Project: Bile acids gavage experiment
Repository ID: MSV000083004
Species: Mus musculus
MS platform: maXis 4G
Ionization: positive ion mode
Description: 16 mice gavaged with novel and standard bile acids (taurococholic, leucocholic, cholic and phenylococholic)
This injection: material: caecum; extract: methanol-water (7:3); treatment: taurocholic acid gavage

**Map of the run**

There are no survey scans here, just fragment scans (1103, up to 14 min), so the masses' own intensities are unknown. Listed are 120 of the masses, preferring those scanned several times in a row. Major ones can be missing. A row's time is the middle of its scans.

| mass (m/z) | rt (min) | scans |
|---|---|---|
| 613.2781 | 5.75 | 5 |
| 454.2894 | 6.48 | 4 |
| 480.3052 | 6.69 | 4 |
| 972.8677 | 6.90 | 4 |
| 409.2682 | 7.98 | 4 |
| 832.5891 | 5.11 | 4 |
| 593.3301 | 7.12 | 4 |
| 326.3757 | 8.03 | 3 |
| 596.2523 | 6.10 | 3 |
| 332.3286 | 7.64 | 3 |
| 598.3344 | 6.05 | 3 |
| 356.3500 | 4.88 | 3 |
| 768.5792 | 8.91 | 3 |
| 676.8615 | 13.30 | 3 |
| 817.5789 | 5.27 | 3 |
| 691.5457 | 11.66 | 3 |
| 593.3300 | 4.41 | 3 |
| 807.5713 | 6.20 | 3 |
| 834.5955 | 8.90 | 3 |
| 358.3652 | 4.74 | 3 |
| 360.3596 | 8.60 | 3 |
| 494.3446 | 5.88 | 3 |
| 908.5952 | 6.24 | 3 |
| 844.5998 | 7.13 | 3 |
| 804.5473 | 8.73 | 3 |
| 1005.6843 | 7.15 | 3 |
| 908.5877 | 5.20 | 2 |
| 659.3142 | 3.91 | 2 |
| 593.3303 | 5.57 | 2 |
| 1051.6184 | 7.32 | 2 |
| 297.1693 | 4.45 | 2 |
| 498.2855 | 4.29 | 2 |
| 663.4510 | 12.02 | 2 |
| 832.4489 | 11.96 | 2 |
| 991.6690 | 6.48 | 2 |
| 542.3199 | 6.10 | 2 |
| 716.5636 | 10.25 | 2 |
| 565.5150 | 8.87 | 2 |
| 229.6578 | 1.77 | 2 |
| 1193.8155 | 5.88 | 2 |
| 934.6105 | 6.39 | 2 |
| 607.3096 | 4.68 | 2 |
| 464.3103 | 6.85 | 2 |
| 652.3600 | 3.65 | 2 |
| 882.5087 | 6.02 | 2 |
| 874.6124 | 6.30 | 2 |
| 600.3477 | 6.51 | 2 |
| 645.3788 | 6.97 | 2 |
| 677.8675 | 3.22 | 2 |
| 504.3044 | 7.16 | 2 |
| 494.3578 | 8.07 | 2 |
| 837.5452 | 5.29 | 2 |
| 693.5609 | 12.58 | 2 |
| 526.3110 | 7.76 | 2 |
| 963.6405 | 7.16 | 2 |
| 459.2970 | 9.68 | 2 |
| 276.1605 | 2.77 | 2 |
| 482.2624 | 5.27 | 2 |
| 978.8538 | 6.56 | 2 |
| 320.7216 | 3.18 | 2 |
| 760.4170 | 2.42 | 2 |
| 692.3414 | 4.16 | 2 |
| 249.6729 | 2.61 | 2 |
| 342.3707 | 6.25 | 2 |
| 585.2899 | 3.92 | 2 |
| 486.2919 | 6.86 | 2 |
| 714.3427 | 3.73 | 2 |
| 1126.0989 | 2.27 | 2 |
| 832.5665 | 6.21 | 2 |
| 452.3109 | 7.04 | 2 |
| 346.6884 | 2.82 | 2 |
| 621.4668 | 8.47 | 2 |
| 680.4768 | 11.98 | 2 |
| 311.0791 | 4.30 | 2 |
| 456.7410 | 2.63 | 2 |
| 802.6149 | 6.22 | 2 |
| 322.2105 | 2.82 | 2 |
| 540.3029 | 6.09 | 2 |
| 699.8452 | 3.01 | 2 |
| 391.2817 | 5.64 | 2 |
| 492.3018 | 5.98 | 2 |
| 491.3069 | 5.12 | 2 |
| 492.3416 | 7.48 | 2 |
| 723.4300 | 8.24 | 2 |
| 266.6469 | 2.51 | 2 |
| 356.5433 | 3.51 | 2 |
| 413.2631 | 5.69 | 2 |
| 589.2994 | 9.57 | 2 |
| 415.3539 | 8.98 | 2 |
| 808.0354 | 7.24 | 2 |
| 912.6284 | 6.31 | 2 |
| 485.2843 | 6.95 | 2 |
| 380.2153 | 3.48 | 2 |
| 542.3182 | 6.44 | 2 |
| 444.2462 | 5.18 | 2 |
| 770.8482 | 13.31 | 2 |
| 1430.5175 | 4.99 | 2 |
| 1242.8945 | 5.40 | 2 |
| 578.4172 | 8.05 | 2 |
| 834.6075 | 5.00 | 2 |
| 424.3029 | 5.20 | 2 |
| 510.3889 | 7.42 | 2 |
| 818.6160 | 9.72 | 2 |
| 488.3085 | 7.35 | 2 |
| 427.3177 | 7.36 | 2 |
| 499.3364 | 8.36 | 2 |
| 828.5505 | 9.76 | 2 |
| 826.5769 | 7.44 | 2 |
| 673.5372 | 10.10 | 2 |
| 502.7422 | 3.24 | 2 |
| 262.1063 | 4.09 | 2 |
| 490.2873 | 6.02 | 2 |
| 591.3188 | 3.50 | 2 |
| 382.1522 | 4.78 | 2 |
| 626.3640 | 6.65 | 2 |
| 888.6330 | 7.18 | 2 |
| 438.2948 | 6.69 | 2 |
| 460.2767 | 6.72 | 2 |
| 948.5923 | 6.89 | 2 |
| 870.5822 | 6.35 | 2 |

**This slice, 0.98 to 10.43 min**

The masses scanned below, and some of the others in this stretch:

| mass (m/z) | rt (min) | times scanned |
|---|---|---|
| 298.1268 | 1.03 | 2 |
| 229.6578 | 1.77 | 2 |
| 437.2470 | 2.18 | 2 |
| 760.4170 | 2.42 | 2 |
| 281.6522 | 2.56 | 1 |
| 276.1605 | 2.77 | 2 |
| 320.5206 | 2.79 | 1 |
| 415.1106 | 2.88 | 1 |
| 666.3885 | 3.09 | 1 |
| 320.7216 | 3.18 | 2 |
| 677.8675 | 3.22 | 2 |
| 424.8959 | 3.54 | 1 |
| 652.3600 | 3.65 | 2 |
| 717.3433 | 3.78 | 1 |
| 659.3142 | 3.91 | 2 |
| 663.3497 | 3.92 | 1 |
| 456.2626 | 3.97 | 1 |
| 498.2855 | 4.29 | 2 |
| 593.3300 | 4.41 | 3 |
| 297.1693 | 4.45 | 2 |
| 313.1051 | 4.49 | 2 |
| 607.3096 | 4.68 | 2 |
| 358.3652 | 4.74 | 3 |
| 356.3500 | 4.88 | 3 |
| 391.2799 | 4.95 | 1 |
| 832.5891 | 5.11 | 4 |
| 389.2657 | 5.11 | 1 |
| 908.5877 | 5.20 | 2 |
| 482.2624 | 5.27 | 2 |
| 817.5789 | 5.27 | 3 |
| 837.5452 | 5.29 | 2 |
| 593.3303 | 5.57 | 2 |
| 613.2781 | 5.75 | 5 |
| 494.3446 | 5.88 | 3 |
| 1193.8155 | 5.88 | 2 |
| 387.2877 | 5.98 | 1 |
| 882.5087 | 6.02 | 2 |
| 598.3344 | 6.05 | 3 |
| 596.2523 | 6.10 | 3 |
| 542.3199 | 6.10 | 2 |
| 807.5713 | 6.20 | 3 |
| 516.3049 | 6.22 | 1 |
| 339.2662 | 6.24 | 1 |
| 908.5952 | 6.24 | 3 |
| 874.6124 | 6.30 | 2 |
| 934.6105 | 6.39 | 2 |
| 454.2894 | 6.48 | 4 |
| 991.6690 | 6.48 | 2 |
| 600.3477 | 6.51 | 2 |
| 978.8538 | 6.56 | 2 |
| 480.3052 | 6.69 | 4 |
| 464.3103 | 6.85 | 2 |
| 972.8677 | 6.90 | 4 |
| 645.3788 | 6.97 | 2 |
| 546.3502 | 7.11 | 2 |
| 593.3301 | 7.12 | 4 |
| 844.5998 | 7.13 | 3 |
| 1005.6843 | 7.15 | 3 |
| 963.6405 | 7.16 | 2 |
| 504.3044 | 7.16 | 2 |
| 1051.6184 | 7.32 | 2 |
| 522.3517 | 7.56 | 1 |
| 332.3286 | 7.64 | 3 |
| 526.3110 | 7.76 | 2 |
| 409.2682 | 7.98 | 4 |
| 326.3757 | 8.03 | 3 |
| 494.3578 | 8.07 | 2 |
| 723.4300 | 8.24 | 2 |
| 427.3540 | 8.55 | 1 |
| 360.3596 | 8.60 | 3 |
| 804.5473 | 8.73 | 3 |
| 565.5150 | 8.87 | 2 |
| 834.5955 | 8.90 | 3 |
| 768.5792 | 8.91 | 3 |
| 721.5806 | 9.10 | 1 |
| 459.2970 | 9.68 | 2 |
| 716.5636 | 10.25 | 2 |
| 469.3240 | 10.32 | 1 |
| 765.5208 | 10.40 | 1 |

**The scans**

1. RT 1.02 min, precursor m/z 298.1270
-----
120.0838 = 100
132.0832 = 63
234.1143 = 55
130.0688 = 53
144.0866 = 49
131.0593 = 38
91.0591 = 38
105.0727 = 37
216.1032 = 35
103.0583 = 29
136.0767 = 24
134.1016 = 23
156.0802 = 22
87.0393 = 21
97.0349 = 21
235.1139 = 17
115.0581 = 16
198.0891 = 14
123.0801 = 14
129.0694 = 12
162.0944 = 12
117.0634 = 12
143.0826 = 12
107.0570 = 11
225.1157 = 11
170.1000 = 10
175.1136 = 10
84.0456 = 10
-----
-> Ion formula probably C14H20NO6+. Some main peaks are unassigned, so the spectrum may be mixed.

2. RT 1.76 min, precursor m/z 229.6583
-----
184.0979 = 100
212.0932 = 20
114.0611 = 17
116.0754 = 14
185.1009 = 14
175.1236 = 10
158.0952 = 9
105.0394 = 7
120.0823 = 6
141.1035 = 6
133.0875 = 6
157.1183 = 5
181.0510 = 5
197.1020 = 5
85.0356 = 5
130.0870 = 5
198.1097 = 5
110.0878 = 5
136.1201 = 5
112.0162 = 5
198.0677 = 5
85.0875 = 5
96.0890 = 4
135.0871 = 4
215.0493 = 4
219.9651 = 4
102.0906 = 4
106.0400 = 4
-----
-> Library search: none. No formula scored well.

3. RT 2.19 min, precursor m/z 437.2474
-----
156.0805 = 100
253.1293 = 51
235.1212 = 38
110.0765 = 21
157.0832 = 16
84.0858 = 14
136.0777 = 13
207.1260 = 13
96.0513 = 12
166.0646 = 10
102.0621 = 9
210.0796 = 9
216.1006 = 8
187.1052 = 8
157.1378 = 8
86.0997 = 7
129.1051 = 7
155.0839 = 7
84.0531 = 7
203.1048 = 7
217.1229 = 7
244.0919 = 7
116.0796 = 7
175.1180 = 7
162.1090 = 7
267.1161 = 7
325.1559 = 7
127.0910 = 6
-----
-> Ion formula probably C20H33N6O5+.
Peaks:
  m/z 156.0805 C11H10N+
  m/z 166.0646 C12H8N+
  m/z 175.1180 C6H15N4O2+
  m/z 203.1048 C9H11N6+
  m/z 217.1229 C14H17O2+
  m/z 253.1293 C11H17N4O3+

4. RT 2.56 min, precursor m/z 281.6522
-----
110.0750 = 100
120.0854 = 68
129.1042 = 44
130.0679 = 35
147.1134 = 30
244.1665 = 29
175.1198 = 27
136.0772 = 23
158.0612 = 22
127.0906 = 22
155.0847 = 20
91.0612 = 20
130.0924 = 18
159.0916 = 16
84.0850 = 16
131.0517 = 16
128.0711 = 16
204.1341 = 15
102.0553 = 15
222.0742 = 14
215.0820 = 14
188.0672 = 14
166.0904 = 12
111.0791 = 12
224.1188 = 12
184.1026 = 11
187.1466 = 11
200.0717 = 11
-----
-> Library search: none. No formula scored well.

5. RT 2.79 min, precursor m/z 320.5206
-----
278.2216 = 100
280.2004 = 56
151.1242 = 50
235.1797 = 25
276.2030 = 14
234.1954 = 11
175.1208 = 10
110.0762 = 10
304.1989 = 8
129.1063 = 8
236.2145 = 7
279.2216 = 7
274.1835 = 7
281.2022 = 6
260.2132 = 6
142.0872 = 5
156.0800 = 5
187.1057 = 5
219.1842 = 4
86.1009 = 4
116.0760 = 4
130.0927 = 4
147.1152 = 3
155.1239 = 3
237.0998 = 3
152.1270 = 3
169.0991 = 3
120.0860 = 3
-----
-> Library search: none. No formula scored well.

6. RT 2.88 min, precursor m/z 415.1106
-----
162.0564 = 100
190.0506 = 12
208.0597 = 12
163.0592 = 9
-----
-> Composition C20H19N2O8+; not identified further.
Structure candidates for C10H9NO4 [2M+H]+, most likely first:
  29% 2-(6-hydroxy-2-oxo-1,3-dihydroindol-3-yl)acetic acid, O=C(O)CC1C(=O)Nc2cc(O)ccc21
  7% 2-(5-hydroxy-2-oxo-1,3-dihydroindol-3-yl)acetic acid, O=C(O)CC1C(=O)Nc2ccc(O)cc21 (in silico)
  3% 2-(7-hydroxy-2-oxo-1,3-dihydroindol-3-yl)acetic acid, O=C(O)CC1C(=O)Nc2c(O)cccc21
  3% 8-hydroxy-2-oxo-3,4-dihydro-1H-quinoline-4-carboxylic acid, O=C1CC(C(=O)O)c2cccc(O)c2N1
  58% none of these
Peaks:
  m/z 162.0564 C9H8NO2+
  m/z 190.0506 C10H8NO3+
  m/z 208.0597 C10H10NO4+

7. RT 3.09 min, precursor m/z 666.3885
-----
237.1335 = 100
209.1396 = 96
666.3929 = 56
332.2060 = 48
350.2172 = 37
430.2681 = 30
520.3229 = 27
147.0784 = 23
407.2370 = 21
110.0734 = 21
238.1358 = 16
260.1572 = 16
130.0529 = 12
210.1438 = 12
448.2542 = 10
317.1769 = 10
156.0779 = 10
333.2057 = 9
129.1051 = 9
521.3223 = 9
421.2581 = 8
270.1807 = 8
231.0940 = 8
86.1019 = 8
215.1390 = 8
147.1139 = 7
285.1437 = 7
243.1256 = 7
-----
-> Likely formula C30H51N9O8 ([M+H]+, ion C30H52N9O8+).
Peaks:
  m/z 147.1139 C6H15N2O2+
  m/z 156.0779 C6H10N3O2+
  m/z 215.1390 C10H19N2O3+
  m/z 243.1256 C13H15N4O+
  m/z 666.3929 C30H52N9O8+ precursor

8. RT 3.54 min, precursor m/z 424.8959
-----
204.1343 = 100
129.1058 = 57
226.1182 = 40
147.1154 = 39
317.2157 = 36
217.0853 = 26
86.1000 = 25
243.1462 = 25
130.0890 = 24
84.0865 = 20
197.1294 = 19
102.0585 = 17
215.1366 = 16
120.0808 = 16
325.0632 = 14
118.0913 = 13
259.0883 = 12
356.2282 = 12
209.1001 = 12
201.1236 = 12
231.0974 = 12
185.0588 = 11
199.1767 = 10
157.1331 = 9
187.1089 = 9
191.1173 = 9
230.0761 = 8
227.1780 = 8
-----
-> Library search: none. No formula scored well. Fragments with one fitting formula: 120.0808 C8H10N+. Commonly read as 120.0808 (phenylalanine immonium), though other structures fit.

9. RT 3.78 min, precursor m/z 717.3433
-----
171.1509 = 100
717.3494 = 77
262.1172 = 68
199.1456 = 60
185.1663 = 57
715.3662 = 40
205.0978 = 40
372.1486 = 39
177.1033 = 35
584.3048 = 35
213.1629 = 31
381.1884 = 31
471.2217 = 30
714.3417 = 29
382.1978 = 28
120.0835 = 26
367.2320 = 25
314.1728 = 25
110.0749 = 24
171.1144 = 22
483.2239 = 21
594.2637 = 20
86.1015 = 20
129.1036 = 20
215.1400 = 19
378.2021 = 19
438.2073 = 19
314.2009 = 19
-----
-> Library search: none. No formula scored well. Fragments with one fitting formula: 171.1509 C9H19N2O+, 129.1036 C6H13N2O+.

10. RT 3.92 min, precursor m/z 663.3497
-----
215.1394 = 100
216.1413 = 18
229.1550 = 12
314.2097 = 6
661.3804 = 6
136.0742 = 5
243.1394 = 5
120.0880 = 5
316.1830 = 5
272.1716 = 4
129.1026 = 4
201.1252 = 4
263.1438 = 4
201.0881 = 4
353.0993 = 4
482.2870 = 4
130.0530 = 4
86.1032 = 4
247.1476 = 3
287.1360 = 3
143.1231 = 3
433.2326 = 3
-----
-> Formula C38H43FN8O2 ([M+H]+), rings plus double bonds: 21. No structure assigned.
Peaks:
  m/z 129.1026 C6H13N2O+
  m/z 201.0881 C9H9N6+
  m/z 201.1252 C7H14FN6+
  m/z 243.1394 C16H19O2+

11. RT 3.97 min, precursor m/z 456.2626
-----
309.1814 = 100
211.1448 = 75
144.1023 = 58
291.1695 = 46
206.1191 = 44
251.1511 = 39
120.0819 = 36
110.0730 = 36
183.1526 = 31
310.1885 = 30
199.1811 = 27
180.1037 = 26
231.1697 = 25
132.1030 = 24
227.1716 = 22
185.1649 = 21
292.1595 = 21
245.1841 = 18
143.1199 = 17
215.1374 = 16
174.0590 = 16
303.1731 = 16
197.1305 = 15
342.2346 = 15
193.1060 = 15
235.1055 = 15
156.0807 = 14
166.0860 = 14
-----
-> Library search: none. No formula scored well. Fragments with one fitting formula: 132.1030 C6H14NO2+, 120.0819 C8H10N+. Commonly read as 120.0819 (phenylalanine immonium), though other structures fit.

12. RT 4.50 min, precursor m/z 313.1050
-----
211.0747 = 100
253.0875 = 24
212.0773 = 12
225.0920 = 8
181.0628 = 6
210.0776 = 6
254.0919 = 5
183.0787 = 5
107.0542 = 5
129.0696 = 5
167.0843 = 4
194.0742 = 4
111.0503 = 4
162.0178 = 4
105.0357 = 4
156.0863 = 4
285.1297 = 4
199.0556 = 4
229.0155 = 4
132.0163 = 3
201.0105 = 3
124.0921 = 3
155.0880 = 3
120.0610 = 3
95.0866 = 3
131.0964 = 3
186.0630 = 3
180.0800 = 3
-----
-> Composition C18H17O5+; not identified further.
Peaks:
  m/z 129.0696 C10H9+
  m/z 211.0747 C14H11O2+
  m/z 225.0920 C15H13O2+
  m/z 253.0875 C16H13O3+

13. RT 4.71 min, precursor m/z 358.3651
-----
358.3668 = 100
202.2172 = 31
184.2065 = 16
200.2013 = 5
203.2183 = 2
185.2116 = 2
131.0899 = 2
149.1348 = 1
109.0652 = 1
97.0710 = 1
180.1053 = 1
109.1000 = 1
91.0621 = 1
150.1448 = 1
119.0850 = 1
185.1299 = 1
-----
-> Composition C22H48NO2+; not identified further.
Structure candidates for C22H48NO2 [M]+, most likely first:
  12% C[N+](C)(CCCCCCCCCCO)CCCCCCCCCCO (in silico)
  4% CCCCCCCCC(O)C[N+](C)(C)CC(O)CCCCCCCC (in silico)
  84% none of these
Peaks:
  m/z 184.2065 C12H26N+
  m/z 200.2013 C12H26NO+
  m/z 202.2172 C12H28NO+
  m/z 358.3668 C22H48NO2+ precursor

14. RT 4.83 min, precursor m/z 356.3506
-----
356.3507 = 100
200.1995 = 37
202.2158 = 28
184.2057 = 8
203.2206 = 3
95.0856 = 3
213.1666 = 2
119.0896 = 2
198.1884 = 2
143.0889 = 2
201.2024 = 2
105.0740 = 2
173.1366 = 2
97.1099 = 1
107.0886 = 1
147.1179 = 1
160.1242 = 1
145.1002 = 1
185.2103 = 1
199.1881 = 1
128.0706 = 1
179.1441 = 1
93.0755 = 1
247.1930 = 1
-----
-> Composition C22H46NO2+; not identified further.
Peaks:
  m/z 95.0856 C7H11+
  m/z 184.2057 C12H26N+
  m/z 200.1995 C12H26NO+
  m/z 202.2158 C12H28NO+
  m/z 356.3507 C22H46NO2+ precursor

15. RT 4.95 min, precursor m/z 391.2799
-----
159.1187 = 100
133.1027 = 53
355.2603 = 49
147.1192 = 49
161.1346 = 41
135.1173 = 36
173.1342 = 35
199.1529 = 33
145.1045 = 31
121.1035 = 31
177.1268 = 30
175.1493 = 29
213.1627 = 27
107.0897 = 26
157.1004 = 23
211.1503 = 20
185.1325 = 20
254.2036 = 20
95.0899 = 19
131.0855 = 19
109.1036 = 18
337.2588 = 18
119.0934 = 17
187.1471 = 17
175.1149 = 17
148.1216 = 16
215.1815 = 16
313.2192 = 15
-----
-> Likely formula C24H38O4 ([M+H]+, ion C24H39O4+). Some main peaks are unassigned, so the spectrum may be mixed.

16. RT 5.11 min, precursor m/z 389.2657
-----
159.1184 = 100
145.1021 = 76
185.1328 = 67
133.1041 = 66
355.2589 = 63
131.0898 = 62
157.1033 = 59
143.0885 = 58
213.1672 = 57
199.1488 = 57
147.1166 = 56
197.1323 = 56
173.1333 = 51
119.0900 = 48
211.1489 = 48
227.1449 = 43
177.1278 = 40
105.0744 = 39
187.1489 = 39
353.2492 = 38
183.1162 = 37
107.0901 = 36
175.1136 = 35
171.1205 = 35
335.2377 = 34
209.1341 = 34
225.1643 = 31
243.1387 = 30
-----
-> Composition C24H37O4+; not identified further. Class: Steroids and steroid derivatives.
Peaks:
  m/z 145.1021 C11H13+
  m/z 147.1166 C11H15+
  m/z 159.1184 C12H15+
  m/z 173.1333 C13H17+
  m/z 177.1278 C12H17O+
  m/z 183.1162 C14H15+
  m/z 185.1328 C14H17+
  m/z 187.1489 C14H19+
  m/z 197.1323 C15H17+
  m/z 199.1488 C15H19+
  m/z 209.1341 C16H17+
  m/z 211.1489 C16H19+
  m/z 225.1643 C17H21+
  m/z 227.1449 C16H19O+
  m/z 243.1387 C16H19O2+
  m/z 335.2377 C24H31O+
  m/z 353.2492 C24H33O2+

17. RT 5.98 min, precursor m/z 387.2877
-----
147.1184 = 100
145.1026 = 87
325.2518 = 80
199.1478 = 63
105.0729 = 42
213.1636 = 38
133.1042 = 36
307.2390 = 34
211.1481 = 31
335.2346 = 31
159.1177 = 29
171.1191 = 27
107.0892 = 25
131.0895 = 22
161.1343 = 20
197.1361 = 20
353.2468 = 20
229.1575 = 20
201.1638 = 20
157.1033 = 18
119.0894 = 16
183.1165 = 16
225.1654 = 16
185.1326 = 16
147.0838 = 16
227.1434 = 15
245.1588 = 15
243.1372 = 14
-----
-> Composition C25H39O3+; not identified further.
Peaks:
  m/z 145.1026 C11H13+
  m/z 147.1184 C11H15+
  m/z 159.1177 C12H15+
  m/z 183.1165 C14H15+
  m/z 185.1326 C14H17+
  m/z 199.1478 C15H19+
  m/z 201.1638 C15H21+
  m/z 211.1481 C16H19+
  m/z 213.1636 C16H21+
  m/z 225.1654 C17H21+
  m/z 227.1434 C16H19O+
  m/z 229.1575 C16H21O+
  m/z 243.1372 C16H19O2+
  m/z 325.2518 C23H33O+
  m/z 353.2468 C24H33O2+

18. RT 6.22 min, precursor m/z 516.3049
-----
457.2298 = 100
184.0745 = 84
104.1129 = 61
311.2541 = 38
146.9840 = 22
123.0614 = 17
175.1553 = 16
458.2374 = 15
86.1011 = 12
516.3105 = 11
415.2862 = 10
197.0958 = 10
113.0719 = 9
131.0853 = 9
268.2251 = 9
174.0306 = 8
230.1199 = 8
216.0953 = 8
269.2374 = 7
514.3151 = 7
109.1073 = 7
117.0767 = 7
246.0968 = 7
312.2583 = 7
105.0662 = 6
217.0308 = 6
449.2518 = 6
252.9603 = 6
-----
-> Tentatively the lipid LPC 16:1 (C24H48NO7P, [M+Na]+).
Peaks:
  m/z 131.0853 C10H11+
  m/z 146.9840 C4H4O4P+
  m/z 197.0958 C14H13O+
  m/z 268.2251 C14H31NNaO2+
  m/z 311.2541 C17H36NaO3+
  m/z 457.2298 C21H39NaO7P+
  m/z 516.3105 C24H48NNaO7P+ precursor

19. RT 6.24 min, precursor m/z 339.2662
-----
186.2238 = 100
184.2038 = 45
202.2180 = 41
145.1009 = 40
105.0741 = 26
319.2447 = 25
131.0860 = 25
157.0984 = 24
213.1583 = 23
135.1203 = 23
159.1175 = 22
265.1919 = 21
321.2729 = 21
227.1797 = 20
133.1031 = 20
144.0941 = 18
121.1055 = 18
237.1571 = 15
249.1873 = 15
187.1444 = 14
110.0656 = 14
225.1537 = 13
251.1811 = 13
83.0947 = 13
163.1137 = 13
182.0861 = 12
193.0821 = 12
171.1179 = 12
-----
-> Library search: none. No formula scored well. Fragments with one fitting formula: 159.1175 C12H15+, 131.0860 C10H11+.

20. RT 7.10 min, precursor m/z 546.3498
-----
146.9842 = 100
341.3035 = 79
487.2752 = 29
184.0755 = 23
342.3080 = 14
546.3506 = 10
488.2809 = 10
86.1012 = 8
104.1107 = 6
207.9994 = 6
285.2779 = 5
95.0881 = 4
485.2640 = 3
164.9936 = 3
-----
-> Composition C26H54NNaO7P+; not identified further.
Peaks:
  m/z 146.9842 C4H4O4P+
  m/z 184.0755 C12H10NO+
  m/z 285.2779 C18H37O2+
  m/z 341.3035 C21H41O3+
  m/z 546.3506 C26H54NNaO7P+ precursor

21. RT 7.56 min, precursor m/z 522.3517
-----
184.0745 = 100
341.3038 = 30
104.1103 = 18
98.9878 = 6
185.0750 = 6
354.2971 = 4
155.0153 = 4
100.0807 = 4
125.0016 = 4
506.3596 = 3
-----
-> Composition C26H53NO7P+; not identified further. Class: Glycerophospholipids.
Peaks:
  m/z 341.3038 C21H41O3+

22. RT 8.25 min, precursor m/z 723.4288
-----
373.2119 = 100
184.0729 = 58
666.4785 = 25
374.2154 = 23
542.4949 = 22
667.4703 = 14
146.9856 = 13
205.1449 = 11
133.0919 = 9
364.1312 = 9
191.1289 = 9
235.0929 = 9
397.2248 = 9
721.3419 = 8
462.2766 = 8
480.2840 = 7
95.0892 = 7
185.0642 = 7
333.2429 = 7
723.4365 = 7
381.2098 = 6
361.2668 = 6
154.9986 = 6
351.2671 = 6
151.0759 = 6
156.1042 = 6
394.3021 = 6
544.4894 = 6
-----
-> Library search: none. No formula scored well.

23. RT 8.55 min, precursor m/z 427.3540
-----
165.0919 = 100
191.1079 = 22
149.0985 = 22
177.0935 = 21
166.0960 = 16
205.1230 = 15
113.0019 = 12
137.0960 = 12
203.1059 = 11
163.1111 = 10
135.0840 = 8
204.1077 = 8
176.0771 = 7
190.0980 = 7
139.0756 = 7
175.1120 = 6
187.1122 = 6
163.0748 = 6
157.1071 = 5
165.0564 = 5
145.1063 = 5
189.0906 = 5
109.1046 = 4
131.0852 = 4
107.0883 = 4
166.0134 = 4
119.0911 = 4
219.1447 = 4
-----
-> Composition C29H47O2+; not identified further.
Structure candidates for C29H46O2 [M+H]+, most likely first:
  48% CC(C)=CCCC(C)=CCCC(C)CCCC1(C)CCc2c(C)c(O)c(C)c(C)c2O1
  52% none of these
Peaks:
  m/z 131.0852 C10H11+
  m/z 137.0960 C9H13O+
  m/z 139.0756 C8H11O2+
  m/z 163.0748 C10H11O2+
  m/z 163.1111 C11H15O+
  m/z 165.0919 C10H13O2+
  m/z 175.1120 C12H15O+
  m/z 187.1122 C13H15O+
  m/z 189.0906 C12H13O2+
  m/z 191.1079 C12H15O2+
  m/z 203.1059 C13H15O2+
  m/z 205.1230 C13H17O2+

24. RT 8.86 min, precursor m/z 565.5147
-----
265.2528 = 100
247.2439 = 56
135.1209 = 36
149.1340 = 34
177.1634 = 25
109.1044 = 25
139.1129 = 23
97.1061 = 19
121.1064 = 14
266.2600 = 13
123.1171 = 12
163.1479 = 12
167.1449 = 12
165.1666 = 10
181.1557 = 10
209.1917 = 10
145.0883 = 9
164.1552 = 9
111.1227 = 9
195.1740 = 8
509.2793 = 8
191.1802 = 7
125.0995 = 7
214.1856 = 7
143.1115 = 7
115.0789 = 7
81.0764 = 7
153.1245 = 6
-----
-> Composition C36H69O4+; not identified further.
Peaks:
  m/z 123.1171 C9H15+
  m/z 139.1129 C9H15O+
  m/z 149.1340 C11H17+
  m/z 163.1479 C12H19+
  m/z 177.1634 C13H21+
  m/z 191.1802 C14H23+
  m/z 195.1740 C13H23O+
  m/z 209.1917 C14H25O+
  m/z 247.2439 C18H31+
  m/z 265.2528 C18H33O+

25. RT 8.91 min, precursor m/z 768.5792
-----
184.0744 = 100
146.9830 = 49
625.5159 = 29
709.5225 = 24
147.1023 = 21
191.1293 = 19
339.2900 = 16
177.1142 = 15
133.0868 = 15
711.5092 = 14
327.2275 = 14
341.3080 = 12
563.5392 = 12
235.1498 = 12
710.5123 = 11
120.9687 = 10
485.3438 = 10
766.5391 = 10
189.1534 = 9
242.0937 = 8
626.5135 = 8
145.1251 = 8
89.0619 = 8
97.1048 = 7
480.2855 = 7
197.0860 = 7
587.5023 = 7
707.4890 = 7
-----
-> Ion formula probably C44H83NO7P+. This scan alone may not settle the call.
Peaks:
  m/z 120.9687 C2H2O4P+
  m/z 147.1023 C7H15O3+
  m/z 184.0744 C5H15NO4P+
  m/z 191.1293 C9H19O4+
  m/z 235.1498 C18H19+
  m/z 242.0937 C11H17NO3P+
  m/z 327.2275 C15H36O5P+
  m/z 339.2900 C21H39O3+
  m/z 485.3438 C27H50O5P+
  m/z 563.5392 C37H71O3+
  m/z 587.5023 C38H67O4+
  m/z 626.5135 C33H73NO7P+
  m/z 709.5225 C41H74O7P+
  m/z 710.5123 C40H73NO7P+

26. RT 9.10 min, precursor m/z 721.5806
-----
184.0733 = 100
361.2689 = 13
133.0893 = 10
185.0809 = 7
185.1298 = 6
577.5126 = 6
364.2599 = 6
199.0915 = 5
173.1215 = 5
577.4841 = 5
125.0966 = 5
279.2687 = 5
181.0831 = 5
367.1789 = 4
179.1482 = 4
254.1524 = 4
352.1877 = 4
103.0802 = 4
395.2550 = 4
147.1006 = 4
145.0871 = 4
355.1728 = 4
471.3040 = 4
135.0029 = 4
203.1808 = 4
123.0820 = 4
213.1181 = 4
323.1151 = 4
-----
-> Ion formula probably C39H82N2O7P+.
Peaks:
  m/z 125.0966 C8H13O+
  m/z 184.0733 C5H15NO4P+
  m/z 185.0809 C9H13O4+
  m/z 185.1298 C9H17N2O2+
  m/z 279.2687 C19H35O+
  m/z 352.1877 C15H31NO6P+
  m/z 364.2599 C18H39NO4P+

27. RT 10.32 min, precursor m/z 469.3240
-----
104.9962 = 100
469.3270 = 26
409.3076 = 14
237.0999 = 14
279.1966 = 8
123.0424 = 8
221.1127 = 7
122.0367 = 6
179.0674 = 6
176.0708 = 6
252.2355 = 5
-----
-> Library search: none. Tentative formulas, best first: C25H45N2O6+ 0.23. Precursor loses C2H4O2 to 409.3076.

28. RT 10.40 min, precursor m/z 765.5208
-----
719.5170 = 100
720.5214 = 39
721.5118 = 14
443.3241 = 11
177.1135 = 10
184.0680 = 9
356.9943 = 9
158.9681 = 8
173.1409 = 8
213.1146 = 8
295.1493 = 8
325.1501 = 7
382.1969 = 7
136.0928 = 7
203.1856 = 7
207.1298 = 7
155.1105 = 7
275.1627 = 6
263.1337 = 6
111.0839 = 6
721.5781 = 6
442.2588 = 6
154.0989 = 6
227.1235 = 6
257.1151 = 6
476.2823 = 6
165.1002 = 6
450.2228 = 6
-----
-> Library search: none. No formula scored well. Precursor loses CH2O2 to 719.5170.

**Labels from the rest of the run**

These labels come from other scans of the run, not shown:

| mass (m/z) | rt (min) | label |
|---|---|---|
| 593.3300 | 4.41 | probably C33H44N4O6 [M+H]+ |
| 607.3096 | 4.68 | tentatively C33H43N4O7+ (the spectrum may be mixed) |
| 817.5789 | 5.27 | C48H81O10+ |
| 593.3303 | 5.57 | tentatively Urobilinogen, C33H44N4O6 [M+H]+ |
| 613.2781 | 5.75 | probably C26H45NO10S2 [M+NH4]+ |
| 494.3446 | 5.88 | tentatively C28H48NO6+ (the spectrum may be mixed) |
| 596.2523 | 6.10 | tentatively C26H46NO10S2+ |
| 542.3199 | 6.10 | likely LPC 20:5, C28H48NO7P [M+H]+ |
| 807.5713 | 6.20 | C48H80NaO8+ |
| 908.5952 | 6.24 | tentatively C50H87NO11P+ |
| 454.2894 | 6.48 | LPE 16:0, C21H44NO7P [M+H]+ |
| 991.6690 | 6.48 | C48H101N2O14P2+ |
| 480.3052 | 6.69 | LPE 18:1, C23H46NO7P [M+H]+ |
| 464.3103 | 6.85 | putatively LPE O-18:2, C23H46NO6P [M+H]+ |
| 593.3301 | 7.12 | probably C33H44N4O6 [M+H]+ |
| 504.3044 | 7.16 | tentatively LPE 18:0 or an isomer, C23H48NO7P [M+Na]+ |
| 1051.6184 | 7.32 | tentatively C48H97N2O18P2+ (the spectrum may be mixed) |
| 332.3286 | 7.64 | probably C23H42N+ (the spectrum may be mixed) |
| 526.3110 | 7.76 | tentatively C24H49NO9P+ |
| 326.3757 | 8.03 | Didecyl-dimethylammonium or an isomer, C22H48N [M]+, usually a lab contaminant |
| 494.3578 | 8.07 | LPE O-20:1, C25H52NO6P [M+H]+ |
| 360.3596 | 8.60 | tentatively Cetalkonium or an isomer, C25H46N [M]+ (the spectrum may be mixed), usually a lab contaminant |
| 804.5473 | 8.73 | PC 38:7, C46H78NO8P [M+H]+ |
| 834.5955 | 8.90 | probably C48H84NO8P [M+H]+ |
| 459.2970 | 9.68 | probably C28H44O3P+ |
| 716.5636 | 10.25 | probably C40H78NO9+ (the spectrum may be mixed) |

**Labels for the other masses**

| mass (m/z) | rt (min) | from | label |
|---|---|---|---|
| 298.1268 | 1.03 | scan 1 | tentatively C14H20NO6+ (the spectrum may be mixed) |
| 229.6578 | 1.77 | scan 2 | no label |
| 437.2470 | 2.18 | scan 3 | tentatively C20H33N6O5+ |
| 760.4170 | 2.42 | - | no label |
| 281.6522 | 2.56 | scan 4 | no label |
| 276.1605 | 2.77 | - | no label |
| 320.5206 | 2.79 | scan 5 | no label |
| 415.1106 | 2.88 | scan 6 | C20H19N2O8+ |
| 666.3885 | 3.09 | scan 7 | probably C30H51N9O8 [M+H]+ |
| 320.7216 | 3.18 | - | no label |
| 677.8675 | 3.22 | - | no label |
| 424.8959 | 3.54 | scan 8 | no label |
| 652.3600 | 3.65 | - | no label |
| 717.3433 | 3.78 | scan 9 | no label |
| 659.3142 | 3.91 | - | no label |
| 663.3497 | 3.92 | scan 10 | probably C38H43FN8O2 [M+H]+ |
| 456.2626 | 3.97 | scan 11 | no label |
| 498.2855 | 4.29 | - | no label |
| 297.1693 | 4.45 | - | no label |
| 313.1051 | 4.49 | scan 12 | C18H17O5+ |
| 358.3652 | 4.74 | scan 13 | C22H48NO2+ |
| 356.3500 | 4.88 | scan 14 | C22H46NO2+ |
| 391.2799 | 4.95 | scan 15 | probably C24H38O4 [M+H]+ (the spectrum may be mixed) |
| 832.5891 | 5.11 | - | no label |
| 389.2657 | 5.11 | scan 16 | C24H37O4+ |
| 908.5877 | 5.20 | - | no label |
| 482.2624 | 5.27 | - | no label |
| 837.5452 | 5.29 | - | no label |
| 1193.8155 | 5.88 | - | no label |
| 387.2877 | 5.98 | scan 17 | C25H39O3+ |
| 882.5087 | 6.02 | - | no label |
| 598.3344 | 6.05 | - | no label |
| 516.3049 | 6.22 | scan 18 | tentatively LPC 16:1, C24H48NO7P [M+Na]+ |
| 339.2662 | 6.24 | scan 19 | no label |
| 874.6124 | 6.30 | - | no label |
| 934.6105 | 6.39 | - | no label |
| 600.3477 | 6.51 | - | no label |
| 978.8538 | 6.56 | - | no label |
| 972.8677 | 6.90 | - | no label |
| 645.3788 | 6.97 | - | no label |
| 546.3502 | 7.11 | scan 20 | C26H54NNaO7P+ |
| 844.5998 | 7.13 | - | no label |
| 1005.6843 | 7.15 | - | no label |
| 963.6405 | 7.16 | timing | probably [2M+H]+ of the molecule that gives 504.3044 (tentatively LPE 18:0 or an isomer) |
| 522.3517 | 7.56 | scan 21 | C26H53NO7P+ |
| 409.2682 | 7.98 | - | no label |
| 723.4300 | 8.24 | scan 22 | no label |
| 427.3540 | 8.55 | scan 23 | C29H47O2+ |
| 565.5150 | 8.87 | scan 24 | C36H69O4+ |
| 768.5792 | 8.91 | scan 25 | tentatively C44H83NO7P+ |
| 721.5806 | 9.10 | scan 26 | tentatively C39H82N2O7P+ |
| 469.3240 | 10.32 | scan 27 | no label |
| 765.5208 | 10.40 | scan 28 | no label |

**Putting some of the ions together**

- At 7.16 min, 2 masses probably come from one molecule, tentatively LPE 18:0 or an isomer (C23H48NO7P): 504.3044 [M+Na]+ and 963.6405 [2M+H]+.